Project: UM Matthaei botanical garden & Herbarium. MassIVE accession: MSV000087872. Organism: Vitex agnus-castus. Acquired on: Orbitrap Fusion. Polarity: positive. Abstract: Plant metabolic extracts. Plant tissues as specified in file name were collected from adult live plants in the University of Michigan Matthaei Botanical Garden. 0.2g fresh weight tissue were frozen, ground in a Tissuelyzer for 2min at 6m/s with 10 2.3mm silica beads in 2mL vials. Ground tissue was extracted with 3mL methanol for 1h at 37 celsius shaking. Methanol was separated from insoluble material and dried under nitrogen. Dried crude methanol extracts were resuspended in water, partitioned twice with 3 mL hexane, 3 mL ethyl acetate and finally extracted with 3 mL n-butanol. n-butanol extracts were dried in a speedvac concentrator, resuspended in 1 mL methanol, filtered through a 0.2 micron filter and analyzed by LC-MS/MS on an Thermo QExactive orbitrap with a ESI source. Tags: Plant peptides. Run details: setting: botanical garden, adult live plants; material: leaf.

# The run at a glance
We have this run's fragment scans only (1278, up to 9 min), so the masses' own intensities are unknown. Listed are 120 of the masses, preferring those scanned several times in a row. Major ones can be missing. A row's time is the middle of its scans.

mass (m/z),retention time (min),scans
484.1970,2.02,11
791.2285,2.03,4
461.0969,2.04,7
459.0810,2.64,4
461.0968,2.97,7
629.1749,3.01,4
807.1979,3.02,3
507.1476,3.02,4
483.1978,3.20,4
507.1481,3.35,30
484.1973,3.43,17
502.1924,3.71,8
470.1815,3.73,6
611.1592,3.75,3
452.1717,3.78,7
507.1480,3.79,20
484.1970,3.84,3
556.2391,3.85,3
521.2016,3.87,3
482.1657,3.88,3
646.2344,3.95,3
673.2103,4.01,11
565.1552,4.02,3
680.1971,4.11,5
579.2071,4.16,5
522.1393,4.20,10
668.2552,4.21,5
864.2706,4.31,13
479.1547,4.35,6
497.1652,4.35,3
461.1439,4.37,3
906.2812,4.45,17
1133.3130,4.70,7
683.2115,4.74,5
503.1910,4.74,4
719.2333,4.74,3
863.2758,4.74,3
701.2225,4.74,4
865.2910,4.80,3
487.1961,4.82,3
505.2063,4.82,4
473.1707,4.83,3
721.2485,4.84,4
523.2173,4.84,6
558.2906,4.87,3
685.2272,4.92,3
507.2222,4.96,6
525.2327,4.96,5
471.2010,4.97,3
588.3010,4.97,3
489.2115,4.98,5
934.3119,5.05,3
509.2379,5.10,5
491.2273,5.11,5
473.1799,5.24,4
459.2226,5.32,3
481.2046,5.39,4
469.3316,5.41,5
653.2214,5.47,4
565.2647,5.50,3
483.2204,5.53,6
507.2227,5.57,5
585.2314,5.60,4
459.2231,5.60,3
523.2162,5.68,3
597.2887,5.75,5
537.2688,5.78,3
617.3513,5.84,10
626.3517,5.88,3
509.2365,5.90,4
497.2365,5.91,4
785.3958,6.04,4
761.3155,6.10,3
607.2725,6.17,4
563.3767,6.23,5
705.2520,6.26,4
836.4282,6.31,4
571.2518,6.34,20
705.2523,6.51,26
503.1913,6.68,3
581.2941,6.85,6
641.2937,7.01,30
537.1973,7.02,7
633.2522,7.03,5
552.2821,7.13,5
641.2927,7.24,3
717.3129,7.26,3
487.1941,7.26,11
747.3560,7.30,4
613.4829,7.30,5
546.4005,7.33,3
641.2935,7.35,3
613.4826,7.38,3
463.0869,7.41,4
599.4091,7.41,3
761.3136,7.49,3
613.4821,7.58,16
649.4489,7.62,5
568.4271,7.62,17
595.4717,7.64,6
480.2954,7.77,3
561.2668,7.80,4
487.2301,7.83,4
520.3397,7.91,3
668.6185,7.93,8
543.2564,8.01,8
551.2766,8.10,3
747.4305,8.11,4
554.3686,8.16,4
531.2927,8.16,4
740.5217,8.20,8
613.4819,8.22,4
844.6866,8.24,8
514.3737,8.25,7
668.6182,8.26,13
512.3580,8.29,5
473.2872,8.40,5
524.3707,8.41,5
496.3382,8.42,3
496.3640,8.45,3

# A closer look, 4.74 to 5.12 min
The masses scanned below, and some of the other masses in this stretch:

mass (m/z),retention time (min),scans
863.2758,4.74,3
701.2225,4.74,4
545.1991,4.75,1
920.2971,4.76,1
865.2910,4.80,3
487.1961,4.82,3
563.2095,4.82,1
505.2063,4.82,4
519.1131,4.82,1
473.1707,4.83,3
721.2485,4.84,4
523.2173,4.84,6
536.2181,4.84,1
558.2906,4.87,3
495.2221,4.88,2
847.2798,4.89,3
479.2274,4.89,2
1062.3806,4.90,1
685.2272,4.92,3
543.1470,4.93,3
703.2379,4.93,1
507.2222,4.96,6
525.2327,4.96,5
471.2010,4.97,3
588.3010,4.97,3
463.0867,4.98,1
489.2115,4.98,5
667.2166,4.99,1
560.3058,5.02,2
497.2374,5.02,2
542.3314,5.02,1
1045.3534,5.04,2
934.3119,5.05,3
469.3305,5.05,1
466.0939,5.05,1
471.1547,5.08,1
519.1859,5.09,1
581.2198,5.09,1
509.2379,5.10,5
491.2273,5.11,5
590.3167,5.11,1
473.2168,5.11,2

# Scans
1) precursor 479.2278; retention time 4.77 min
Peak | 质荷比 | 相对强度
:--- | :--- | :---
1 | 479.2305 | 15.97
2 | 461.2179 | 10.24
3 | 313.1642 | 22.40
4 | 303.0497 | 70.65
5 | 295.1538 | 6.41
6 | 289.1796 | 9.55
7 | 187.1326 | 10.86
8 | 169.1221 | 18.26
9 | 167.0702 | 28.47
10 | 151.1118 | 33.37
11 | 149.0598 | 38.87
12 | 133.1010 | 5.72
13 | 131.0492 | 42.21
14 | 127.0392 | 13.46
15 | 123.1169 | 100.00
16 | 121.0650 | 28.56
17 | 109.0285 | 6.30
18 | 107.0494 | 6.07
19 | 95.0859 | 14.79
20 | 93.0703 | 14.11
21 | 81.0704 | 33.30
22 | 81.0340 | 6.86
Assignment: The ion is C25H35O9+.
Assigned peaks: 81.0340 C5H5O+; 81.0704 C6H9+; 93.0703 C7H9+; 95.0859 C7H11+; 107.0494 C7H7O+; 109.0285 C6H5O2+; 121.0650 C8H9O+; 123.1169 C9H15+; 127.0392 C6H7O3+; 131.0492 C9H7O+; 133.1010 C10H13+; 149.0598 C9H9O2+; 151.1118 C10H15O+; 167.0702 C9H11O3+; 169.1221 C10H17O2+; 187.1326 C10H19O3+; 289.1796 C18H25O3+ loss of C7H10O6; 295.1538 C16H23O5+ loss of C9H12O4; 313.1642 C16H25O6+ loss of C9H10O3; 461.2179 C25H33O8+ loss of H2O; 479.2305 precursor

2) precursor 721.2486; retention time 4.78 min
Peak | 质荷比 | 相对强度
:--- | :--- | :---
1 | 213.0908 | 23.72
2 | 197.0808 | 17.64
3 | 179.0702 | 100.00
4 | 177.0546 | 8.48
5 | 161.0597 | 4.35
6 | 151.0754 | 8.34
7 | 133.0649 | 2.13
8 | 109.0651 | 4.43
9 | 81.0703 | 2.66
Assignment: Ion formula probably C38H41O14+.
Assigned peaks: 109.0651 C7H9O+; 151.0754 C9H11O2+; 161.0597 C10H9O2+; 177.0546 C10H9O3+; 179.0702 C10H11O3+; 197.0808 C10H13O4+; 213.0908 C14H13O2+

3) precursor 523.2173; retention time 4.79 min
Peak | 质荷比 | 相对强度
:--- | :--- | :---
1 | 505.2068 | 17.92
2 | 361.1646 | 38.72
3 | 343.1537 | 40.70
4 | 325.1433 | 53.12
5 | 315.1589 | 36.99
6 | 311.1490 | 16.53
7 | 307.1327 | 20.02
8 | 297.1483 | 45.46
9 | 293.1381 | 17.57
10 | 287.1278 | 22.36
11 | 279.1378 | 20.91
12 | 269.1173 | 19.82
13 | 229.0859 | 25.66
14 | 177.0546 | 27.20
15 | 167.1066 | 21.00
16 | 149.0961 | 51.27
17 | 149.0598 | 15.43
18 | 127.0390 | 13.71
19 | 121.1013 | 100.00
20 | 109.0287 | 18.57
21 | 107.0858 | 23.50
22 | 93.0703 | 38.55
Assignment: The ion is C26H35O11+.
Assigned peaks: 93.0703 C7H9+; 107.0858 C8H11+; 109.0287 C6H5O2+; 121.1013 C9H13+; 127.0390 C6H7O3+; 149.0598 C9H9O2+; 149.0961 C10H13O+; 167.1066 C10H15O2+; 177.0546 C10H9O3+; 229.0859 C14H13O3+; 269.1173 C17H17O3+; 279.1378 C19H19O2+; 287.1278 C17H19O4+; 293.1381 C16H21O5+; 297.1483 C19H21O3+; 311.1490 C16H23O6+; 315.1589 C19H23O4+; 325.1433 C20H21O4+ loss of C6H14O7; 343.1537 C20H23O5+ loss of C6H12O6; 361.1646 C20H25O6+ loss of C6H10O5; 505.2068 C26H33O10+ loss of H2O

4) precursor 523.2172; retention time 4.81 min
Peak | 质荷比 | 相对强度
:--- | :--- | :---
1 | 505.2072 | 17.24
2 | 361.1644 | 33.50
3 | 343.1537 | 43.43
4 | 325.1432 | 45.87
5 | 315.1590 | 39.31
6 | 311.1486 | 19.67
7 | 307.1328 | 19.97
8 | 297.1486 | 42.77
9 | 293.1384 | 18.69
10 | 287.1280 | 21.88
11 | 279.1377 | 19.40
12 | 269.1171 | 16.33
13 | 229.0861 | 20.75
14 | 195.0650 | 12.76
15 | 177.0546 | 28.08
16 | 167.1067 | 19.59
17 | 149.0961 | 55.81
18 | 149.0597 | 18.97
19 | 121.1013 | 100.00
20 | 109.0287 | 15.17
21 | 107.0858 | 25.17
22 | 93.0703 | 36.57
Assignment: The ion is C26H35O11+.
Assigned peaks: 93.0703 C7H9+; 107.0858 C8H11+; 109.0287 C6H5O2+; 121.1013 C9H13+; 149.0597 C9H9O2+; 149.0961 C10H13O+; 167.1067 C10H15O2+; 177.0546 C10H9O3+; 195.0650 C10H11O4+; 229.0861 C14H13O3+; 269.1171 C17H17O3+; 279.1377 C19H19O2+; 287.1280 C17H19O4+; 293.1384 C16H21O5+; 297.1486 C19H21O3+; 311.1486 C16H23O6+; 315.1590 C19H23O4+; 325.1432 C20H21O4+ loss of C6H14O7; 343.1537 C20H23O5+ loss of C6H12O6; 361.1644 C20H25O6+ loss of C6H10O5; 505.2072 C26H33O10+ loss of H2O

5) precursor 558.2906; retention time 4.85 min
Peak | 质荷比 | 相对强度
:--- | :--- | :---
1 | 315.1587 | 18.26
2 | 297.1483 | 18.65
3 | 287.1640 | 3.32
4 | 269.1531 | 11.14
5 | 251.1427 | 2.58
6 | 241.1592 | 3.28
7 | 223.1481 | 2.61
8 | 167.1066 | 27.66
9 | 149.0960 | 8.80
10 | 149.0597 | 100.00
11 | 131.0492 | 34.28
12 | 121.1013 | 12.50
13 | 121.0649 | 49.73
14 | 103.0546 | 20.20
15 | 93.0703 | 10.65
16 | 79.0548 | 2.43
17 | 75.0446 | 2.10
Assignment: C27H44NO11+; most likely C27H40O11 as [M+NH4]+. No structure assigned. Class: Prenol lipids.
Assigned peaks: 93.0703 C7H9+; 103.0546 C8H7+; 121.0649 C8H9O+; 121.1013 C9H13+; 131.0492 C9H7O+; 149.0597 C9H9O2+; 149.0960 C10H13O+; 167.1066 C10H15O2+; 269.1531 C18H21O2+; 297.1483 C19H21O3+

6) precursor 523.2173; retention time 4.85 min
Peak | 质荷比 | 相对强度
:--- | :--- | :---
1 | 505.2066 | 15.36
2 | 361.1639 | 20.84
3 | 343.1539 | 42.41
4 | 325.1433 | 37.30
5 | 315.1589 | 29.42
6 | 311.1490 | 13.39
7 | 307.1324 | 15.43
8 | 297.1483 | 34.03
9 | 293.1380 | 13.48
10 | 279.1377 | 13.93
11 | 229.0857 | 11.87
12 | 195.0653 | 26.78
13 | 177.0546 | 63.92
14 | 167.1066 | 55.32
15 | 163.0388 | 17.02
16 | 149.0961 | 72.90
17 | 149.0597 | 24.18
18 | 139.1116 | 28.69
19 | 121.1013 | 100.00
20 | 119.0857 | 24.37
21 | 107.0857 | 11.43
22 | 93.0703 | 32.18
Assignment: The ion is C26H35O11+.
Assigned peaks: 93.0703 C7H9+; 107.0857 C8H11+; 119.0857 C9H11+; 121.1013 C9H13+; 139.1116 C9H15O+; 149.0597 C9H9O2+; 149.0961 C10H13O+; 163.0388 C9H7O3+; 167.1066 C10H15O2+; 177.0546 C10H9O3+; 195.0653 C10H11O4+; 229.0857 C14H13O3+; 279.1377 C19H19O2+; 293.1380 C16H21O5+; 297.1483 C19H21O3+; 311.1490 C16H23O6+; 315.1589 C19H23O4+; 325.1433 C20H21O4+ loss of C6H14O7; 343.1539 C20H23O5+ loss of C6H12O6; 361.1639 C20H25O6+ loss of C6H10O5; 505.2066 C26H33O10+ loss of H2O

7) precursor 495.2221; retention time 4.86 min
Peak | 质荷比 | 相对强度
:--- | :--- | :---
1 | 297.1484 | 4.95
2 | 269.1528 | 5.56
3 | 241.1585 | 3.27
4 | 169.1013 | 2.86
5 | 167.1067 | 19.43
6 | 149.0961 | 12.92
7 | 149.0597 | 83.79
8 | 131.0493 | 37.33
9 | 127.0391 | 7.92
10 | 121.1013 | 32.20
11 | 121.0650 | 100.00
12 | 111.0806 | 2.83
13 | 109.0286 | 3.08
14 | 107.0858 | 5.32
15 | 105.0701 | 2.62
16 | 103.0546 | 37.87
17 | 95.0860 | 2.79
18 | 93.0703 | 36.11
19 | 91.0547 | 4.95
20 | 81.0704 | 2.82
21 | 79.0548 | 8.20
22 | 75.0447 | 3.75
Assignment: The ion is C25H35O10+. Class: Prenol lipids.
Assigned peaks: 79.0548 C6H7+; 91.0547 C7H7+; 93.0703 C7H9+; 103.0546 C8H7+; 107.0858 C8H11+; 121.0650 C8H9O+; 121.1013 C9H13+; 127.0391 C6H7O3+; 131.0493 C9H7O+; 149.0597 C9H9O2+; 149.0961 C10H13O+; 167.1067 C10H15O2+; 269.1528 C18H21O2+; 297.1484 C19H21O3+ loss of C6H14O7

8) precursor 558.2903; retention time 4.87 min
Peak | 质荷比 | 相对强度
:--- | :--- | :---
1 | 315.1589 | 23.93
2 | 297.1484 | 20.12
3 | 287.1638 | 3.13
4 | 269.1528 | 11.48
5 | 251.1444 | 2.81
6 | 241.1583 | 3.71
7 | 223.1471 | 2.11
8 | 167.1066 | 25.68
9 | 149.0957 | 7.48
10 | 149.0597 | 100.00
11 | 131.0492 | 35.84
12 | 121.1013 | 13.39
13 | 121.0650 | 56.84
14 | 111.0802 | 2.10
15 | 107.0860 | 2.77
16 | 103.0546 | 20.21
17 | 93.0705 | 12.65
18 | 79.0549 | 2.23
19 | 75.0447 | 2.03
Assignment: C27H44NO11+; most likely C27H40O11 as [M+NH4]+. No structure assigned. Class: Prenol lipids.
Assigned peaks: 93.0705 C7H9+; 103.0546 C8H7+; 121.0650 C8H9O+; 121.1013 C9H13+; 131.0492 C9H7O+; 149.0597 C9H9O2+; 149.0957 C10H13O+; 167.1066 C10H15O2+; 269.1528 C18H21O2+; 297.1484 C19H21O3+

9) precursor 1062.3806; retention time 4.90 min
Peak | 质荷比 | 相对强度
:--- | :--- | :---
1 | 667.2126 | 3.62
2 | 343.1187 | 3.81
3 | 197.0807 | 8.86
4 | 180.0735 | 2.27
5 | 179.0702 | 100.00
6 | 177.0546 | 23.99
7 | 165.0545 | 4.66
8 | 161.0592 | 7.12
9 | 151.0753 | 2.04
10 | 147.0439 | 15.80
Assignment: Ion formula probably C50H64NO24+. Another ion of the same compound would help confirm this.
Assigned peaks: 147.0439 C9H7O2+; 161.0592 C10H9O2+; 165.0545 C9H9O3+; 177.0546 C10H9O3+; 179.0702 C10H11O3+; 197.0807 C10H13O4+

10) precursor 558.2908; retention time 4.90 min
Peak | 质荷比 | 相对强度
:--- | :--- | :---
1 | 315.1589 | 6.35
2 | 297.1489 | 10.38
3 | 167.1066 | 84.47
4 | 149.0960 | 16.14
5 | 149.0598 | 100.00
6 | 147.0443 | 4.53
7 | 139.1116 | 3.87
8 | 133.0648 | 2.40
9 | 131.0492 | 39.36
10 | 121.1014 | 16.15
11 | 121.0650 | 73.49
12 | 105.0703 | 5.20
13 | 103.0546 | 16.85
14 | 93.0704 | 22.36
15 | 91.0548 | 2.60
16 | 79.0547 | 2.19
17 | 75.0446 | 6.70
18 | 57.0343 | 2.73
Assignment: C27H44NO11+; most likely C27H40O11 as [M+NH4]+. No structure assigned. Class: Prenol lipids.
Assigned peaks: 75.0446 C3H7O2+; 93.0704 C7H9+; 103.0546 C8H7+; 105.0703 C8H9+; 121.0650 C8H9O+; 121.1014 C9H13+; 131.0492 C9H7O+; 147.0443 C9H7O2+; 149.0598 C9H9O2+; 149.0960 C10H13O+; 167.1066 C10H15O2+; 297.1489 C19H21O3+

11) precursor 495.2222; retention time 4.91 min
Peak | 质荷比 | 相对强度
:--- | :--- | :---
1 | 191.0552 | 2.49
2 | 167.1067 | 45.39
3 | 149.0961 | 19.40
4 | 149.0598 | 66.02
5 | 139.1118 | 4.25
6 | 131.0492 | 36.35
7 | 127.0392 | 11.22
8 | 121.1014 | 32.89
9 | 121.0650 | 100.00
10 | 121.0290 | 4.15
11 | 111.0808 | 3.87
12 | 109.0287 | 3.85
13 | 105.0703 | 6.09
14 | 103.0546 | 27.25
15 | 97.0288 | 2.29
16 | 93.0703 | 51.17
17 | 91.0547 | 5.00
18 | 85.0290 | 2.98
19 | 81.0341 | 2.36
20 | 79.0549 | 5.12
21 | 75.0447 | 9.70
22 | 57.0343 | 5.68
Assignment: The ion is C25H35O10+.
Assigned peaks: 57.0343 C3H5O+; 75.0447 C3H7O2+; 79.0549 C6H7+; 91.0547 C7H7+; 93.0703 C7H9+; 103.0546 C8H7+; 105.0703 C8H9+; 121.0290 C7H5O2+; 121.0650 C8H9O+; 121.1014 C9H13+; 127.0392 C6H7O3+; 131.0492 C9H7O+; 139.1118 C9H15O+; 149.0598 C9H9O2+; 149.0961 C10H13O+; 167.1067 C10H15O2+

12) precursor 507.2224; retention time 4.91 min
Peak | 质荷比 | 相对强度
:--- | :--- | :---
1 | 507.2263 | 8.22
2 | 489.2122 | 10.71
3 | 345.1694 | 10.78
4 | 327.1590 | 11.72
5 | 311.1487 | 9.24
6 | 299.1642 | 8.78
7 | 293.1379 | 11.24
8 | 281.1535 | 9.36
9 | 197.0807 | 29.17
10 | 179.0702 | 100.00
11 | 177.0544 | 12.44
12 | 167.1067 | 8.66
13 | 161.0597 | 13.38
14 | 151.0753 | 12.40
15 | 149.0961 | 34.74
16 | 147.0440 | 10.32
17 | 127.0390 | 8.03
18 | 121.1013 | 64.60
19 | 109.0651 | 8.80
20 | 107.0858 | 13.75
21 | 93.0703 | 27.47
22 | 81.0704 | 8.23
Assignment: The ion is C26H35O10+.
Assigned peaks: 81.0704 C6H9+; 93.0703 C7H9+; 107.0858 C8H11+; 109.0651 C7H9O+; 121.1013 C9H13+; 127.0390 C6H7O3+; 147.0440 C9H7O2+; 149.0961 C10H13O+; 151.0753 C9H11O2+; 161.0597 C10H9O2+; 167.1067 C10H15O2+; 177.0544 C10H9O3+; 179.0702 C10H11O3+; 197.0807 C10H13O4+; 281.1535 C19H21O2+; 293.1379 C16H21O5+; 299.1642 C19H23O3+; 311.1487 C16H23O6+ loss of C10H12O4; 327.1590 C20H23O4+ loss of C6H12O6; 345.1694 C20H25O5+ loss of C6H10O5; 489.2122 C26H33O9+ loss of H2O; 507.2263 precursor

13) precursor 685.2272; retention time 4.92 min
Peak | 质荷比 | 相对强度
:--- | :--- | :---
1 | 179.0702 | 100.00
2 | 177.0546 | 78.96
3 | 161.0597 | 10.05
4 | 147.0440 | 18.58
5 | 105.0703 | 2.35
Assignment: Ion formula probably C38H37O12+.
Possible structures for C19H18O6 [2M+H]+ (probability): Luzonidial B, C=C(C=O)C1CC(OC(=O)C=Cc2ccc(O)cc2)C(CO)=C1C=O 0.10; other 0.90
Assigned peaks: 147.0440 C9H7O2+; 161.0597 C10H9O2+; 177.0546 C10H9O3+; 179.0702 C10H11O3+

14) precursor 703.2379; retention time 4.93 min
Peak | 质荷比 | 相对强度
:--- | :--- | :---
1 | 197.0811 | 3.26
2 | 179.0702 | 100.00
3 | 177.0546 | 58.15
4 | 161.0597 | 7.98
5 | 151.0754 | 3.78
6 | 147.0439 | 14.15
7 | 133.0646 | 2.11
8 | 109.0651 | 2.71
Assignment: Ion formula probably C38H39O13+. Another ion of the same compound would help confirm this.
Assigned peaks: 147.0439 C9H7O2+; 161.0597 C10H9O2+; 177.0546 C10H9O3+; 179.0702 C10H11O3+

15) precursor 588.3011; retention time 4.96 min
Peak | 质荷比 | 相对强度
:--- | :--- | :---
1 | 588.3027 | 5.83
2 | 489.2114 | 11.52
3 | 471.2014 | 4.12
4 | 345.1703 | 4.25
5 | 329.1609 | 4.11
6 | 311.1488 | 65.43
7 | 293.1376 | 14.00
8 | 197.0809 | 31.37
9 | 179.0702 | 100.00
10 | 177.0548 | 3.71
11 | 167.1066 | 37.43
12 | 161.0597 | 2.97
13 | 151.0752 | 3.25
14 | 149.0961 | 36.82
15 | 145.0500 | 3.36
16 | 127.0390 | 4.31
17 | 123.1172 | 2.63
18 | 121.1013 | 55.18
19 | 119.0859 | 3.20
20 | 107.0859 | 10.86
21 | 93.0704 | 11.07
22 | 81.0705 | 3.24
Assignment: C28H46NO12+; most likely C28H42O12 as [M+NH4]+. No structure assigned. Class: Prenol lipids.
Assigned peaks: 93.0704 C7H9+; 107.0859 C8H11+; 121.1013 C9H13+; 127.0390 C6H7O3+; 149.0961 C10H13O+; 167.1066 C10H15O2+; 179.0702 C10H11O3+; 197.0809 C10H13O4+; 293.1376 C16H21O5+; 311.1488 C16H23O6+; 329.1609 C16H25O7+; 471.2014 C26H31O8+; 489.2114 C26H33O9+; 588.3027 precursor

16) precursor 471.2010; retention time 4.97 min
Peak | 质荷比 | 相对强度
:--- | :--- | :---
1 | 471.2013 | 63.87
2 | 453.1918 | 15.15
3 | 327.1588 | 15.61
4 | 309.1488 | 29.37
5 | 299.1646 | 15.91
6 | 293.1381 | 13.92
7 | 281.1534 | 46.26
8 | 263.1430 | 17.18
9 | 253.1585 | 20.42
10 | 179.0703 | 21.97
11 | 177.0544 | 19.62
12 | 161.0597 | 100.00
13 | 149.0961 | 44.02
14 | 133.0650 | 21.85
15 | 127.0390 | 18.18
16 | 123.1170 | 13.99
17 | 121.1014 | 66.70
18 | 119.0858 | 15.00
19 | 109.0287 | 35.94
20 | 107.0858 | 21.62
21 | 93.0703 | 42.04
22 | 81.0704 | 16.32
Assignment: The ion is C26H31O8+.
Assigned peaks: 81.0704 C6H9+; 93.0703 C7H9+; 107.0858 C8H11+; 109.0287 C6H5O2+; 119.0858 C9H11+; 121.1014 C9H13+; 123.1170 C9H15+; 127.0390 C6H7O3+; 133.0650 C9H9O+; 149.0961 C10H13O+; 161.0597 C10H9O2+; 177.0544 C10H9O3+; 179.0703 C10H11O3+; 253.1585 C18H21O+; 263.1430 C19H19O+; 281.1534 C19H21O2+ loss of C7H10O6; 293.1381 C16H21O5+ loss of C10H10O3; 299.1646 C19H23O3+ loss of C7H8O5; 309.1488 C20H21O3+ loss of C6H10O5; 327.1588 C20H23O4+ loss of C6H8O4; 453.1918 C26H29O7+ loss of H2O; 471.2013 precursor

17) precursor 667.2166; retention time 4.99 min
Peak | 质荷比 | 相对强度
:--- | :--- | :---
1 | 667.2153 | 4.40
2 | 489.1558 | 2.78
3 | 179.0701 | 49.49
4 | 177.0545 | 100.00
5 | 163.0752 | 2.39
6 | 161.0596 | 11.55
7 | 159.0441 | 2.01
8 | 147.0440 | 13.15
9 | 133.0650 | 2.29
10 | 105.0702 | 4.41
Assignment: Ion formula probably C38H35O11+. Another ion of the same compound would help confirm this.
Assigned peaks: 105.0702 C8H9+; 147.0440 C9H7O2+; 161.0596 C10H9O2+; 177.0545 C10H9O3+; 179.0701 C10H11O3+; 667.2153 precursor

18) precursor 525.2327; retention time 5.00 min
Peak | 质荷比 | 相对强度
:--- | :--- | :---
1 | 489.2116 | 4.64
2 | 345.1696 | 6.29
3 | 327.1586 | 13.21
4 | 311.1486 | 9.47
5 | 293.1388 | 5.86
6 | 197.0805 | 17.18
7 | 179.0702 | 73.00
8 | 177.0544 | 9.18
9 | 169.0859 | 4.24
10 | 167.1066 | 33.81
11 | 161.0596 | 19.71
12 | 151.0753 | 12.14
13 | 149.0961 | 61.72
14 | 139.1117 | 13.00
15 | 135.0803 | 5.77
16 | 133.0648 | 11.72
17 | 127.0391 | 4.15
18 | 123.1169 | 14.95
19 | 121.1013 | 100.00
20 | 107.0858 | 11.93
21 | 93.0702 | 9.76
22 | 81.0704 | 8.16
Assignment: The ion is C26H37O11+.
Assigned peaks: 81.0704 C6H9+; 93.0702 C7H9+; 107.0858 C8H11+; 121.1013 C9H13+; 123.1169 C9H15+; 127.0391 C6H7O3+; 133.0648 C9H9O+; 135.0803 C9H11O+; 139.1117 C9H15O+; 149.0961 C10H13O+; 151.0753 C9H11O2+; 161.0596 C10H9O2+; 167.1066 C10H15O2+; 169.0859 C9H13O3+; 177.0544 C10H9O3+; 179.0702 C10H11O3+; 197.0805 C10H13O4+; 293.1388 C16H21O5+; 311.1486 C16H23O6+; 327.1586 C20H23O4+ loss of C6H14O7; 345.1696 C20H25O5+ loss of C6H12O6; 489.2116 C26H33O9+ loss of 2 H2O

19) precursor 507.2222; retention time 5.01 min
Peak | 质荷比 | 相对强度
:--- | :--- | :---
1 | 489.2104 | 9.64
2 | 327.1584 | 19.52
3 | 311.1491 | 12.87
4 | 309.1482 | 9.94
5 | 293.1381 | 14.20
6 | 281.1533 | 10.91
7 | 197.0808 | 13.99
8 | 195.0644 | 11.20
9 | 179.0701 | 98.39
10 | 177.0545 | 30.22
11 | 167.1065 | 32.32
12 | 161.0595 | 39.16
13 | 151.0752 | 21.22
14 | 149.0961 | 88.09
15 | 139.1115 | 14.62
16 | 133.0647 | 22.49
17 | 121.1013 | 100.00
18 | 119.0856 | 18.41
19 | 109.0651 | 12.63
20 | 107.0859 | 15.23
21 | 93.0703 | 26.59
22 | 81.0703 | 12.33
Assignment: The ion is C26H35O10+.
Assigned peaks: 81.0703 C6H9+; 93.0703 C7H9+; 107.0859 C8H11+; 109.0651 C7H9O+; 119.0856 C9H11+; 121.1013 C9H13+; 133.0647 C9H9O+; 139.1115 C9H15O+; 149.0961 C10H13O+; 151.0752 C9H11O2+; 161.0595 C10H9O2+; 167.1065 C10H15O2+; 177.0545 C10H9O3+; 179.0701 C10H11O3+; 195.0644 C10H11O4+; 197.0808 C10H13O4+; 281.1533 C19H21O2+; 293.1381 C16H21O5+; 309.1482 C20H21O3+ loss of C6H14O7; 311.1491 C16H23O6+ loss of C10H12O4; 327.1584 C20H23O4+ loss of C6H12O6; 489.2104 C26H33O9+ loss of H2O

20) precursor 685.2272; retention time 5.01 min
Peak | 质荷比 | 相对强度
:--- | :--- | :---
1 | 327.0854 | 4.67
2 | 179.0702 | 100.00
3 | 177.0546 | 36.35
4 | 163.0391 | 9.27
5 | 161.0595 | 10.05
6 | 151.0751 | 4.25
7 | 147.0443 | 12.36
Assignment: Ion formula probably C38H37O12+.
Possible structures for C19H18O6 [2M+H]+ (probability): Luzonidial B, C=C(C=O)C1CC(OC(=O)C=Cc2ccc(O)cc2)C(CO)=C1C=O 0.10; other 0.90
Assigned peaks: 147.0443 C9H7O2+; 151.0751 C9H11O2+; 161.0595 C10H9O2+; 163.0391 C9H7O3+; 177.0546 C10H9O3+; 179.0702 C10H11O3+; 327.0854 C18H15O6+

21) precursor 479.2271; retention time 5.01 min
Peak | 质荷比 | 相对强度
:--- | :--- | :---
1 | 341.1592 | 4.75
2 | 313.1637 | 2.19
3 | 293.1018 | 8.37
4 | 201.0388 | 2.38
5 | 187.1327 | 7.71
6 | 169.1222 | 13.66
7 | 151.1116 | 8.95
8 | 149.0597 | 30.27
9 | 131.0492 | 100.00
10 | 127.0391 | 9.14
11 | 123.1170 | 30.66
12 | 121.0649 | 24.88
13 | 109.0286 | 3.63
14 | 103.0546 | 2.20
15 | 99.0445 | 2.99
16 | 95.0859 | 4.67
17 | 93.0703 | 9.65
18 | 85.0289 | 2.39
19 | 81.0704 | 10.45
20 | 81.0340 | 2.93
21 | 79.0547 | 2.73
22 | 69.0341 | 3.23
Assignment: The ion is C25H35O9+.
Assigned peaks: 81.0704 C6H9+; 93.0703 C7H9+; 95.0859 C7H11+; 121.0649 C8H9O+; 123.1170 C9H15+; 127.0391 C6H7O3+; 131.0492 C9H7O+; 149.0597 C9H9O2+; 151.1116 C10H15O+; 169.1222 C10H17O2+; 187.1327 C10H19O3+; 293.1018 C15H17O6+ loss of C10H18O3; 341.1592 C17H25O7+ loss of C8H10O2

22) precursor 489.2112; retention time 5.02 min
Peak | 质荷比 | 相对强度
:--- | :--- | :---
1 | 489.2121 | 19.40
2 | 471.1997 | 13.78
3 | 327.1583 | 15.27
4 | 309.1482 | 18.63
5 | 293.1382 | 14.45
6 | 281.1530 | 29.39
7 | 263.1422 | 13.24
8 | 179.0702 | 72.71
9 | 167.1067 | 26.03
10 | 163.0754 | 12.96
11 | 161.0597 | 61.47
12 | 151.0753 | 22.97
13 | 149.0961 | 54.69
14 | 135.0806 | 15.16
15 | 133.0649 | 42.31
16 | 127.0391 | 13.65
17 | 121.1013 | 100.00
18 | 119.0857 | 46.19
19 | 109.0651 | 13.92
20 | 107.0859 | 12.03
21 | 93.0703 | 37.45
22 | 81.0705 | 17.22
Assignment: The ion is C26H33O9+.
Assigned peaks: 81.0705 C6H9+; 93.0703 C7H9+; 107.0859 C8H11+; 109.0651 C7H9O+; 119.0857 C9H11+; 121.1013 C9H13+; 127.0391 C6H7O3+; 133.0649 C9H9O+; 135.0806 C9H11O+; 149.0961 C10H13O+; 151.0753 C9H11O2+; 161.0597 C10H9O2+; 163.0754 C10H11O2+; 167.1067 C10H15O2+; 179.0702 C10H11O3+; 263.1422 C19H19O+; 281.1530 C19H21O2+; 293.1382 C16H21O5+ loss of C10H12O4; 309.1482 C20H21O3+ loss of C6H12O6; 327.1583 C20H23O4+ loss of C6H10O5; 471.1997 C26H31O8+ loss of H2O; 489.2121 precursor

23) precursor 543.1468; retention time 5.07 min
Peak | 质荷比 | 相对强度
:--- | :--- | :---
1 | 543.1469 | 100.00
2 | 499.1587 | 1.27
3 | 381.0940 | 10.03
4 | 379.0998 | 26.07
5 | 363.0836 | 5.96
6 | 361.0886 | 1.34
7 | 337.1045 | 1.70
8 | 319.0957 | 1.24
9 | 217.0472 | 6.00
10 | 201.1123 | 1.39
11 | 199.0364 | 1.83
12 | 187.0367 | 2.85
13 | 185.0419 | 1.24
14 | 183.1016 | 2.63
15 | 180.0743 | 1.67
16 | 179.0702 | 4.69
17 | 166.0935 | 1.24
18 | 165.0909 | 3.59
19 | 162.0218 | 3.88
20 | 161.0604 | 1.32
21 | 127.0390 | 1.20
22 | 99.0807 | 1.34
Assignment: C25H28NaO12+; most likely C25H28O12 as [M+Na]+. No structure assigned. This scan alone may not settle the call.
Possible structures for C25H28O12 [M+Na]+ (probability): O=C(C=Cc1ccc(O)cc1)OCC1=CCC2C(C(=O)O)=COC(OC3OC(CO)C(O)C(O)C3O)C12 0.31; C=C1C(OC(=O)C=Cc2ccc(O)cc2)CC2C(C(=O)O)=COC(OC3OC(CO)C(O)C(O)C3O)C12 0.15; C=C1C(OC(=O)C=Cc2ccc(O)cc2)CC2(O)C(C=O)=COC(OC3OC(CO)C(O)C(O)C3O)C12 0.07; C=C1C(OC(=O)C=Cc2cccc(O)c2)CC2(O)C(C=O)=COC(OC3OC(CO)C(O)C(O)C3O)C12 0.04; other 0.43
Assigned peaks: 99.0807 C6H11O+; 127.0390 C6H7O3+; 161.0604 C10H9O2+; 165.0909 C10H13O2+; 179.0702 C10H11O3+; 183.1016 C10H15O3+; 185.0419 C6H10NaO5+; 187.0367 C9H8NaO3+; 199.0364 C10H8NaO3+; 201.1123 C10H17O4+; 217.0472 C10H10NaO4+; 337.1045 C18H18NaO5+; 361.0886 C16H18NaO8+ loss of C9H10O4; 363.0836 C19H16NaO6+ loss of C6H12O6; 379.0998 C16H20NaO9+ loss of C9H8O3; 381.0940 C19H18NaO7+ loss of C6H10O5; 499.1587 C24H28NaO10+ loss of CO2; 543.1469 precursor

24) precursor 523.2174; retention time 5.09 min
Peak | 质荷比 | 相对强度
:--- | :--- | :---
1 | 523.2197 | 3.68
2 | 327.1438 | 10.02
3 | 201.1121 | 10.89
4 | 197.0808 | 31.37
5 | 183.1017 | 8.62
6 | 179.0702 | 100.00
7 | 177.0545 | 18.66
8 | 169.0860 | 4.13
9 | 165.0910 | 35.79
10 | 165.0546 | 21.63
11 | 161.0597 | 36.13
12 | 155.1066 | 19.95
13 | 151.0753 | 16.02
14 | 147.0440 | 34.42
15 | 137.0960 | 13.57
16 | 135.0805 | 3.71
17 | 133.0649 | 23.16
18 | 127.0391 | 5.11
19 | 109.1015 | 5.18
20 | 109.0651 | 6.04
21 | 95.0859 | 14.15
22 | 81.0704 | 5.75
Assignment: The ion is C26H35O11+.
Assigned peaks: 81.0704 C6H9+; 95.0859 C7H11+; 109.0651 C7H9O+; 109.1015 C8H13+; 127.0391 C6H7O3+; 133.0649 C9H9O+; 137.0960 C9H13O+; 147.0440 C9H7O2+; 151.0753 C9H11O2+; 155.1066 C9H15O2+; 161.0597 C10H9O2+; 165.0546 C9H9O3+; 165.0910 C10H13O2+; 169.0860 C9H13O3+; 177.0545 C10H9O3+; 179.0702 C10H11O3+; 183.1017 C10H15O3+; 197.0808 C10H13O4+; 201.1121 C10H17O4+; 327.1438 C16H23O7+ loss of C10H12O4; 523.2197 precursor

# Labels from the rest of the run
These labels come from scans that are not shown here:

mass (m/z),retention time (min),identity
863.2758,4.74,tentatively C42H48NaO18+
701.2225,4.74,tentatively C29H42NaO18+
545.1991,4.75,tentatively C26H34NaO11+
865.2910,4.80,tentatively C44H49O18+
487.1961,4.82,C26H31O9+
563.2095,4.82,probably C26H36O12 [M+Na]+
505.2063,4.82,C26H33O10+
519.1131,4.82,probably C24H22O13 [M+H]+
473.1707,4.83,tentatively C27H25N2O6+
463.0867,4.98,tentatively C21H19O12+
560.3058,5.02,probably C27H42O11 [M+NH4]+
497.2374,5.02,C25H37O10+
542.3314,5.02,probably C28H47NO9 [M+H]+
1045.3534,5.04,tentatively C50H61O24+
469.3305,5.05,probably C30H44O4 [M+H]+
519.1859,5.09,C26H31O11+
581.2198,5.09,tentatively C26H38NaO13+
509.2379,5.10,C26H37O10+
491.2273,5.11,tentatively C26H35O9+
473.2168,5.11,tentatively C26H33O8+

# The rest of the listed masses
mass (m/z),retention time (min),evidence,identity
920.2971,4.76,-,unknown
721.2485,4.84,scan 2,tentatively C38H41O14+
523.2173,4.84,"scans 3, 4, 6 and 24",C26H35O11+
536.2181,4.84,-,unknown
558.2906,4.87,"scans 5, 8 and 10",probably C27H40O11 [M+NH4]+
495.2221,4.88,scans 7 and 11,C25H35O10+
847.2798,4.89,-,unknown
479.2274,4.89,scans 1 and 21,C25H35O9+
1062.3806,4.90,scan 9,tentatively C50H64NO24+
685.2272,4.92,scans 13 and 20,tentatively C38H37O12+
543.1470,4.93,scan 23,probably C25H28O12 [M+Na]+
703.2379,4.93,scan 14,tentatively C38H39O13+
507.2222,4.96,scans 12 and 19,C26H35O10+
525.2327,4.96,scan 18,C26H37O11+
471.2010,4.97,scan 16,C26H31O8+
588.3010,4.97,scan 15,probably C28H42O12 [M+NH4]+
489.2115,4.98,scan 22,C26H33O9+
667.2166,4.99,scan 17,tentatively C38H35O11+
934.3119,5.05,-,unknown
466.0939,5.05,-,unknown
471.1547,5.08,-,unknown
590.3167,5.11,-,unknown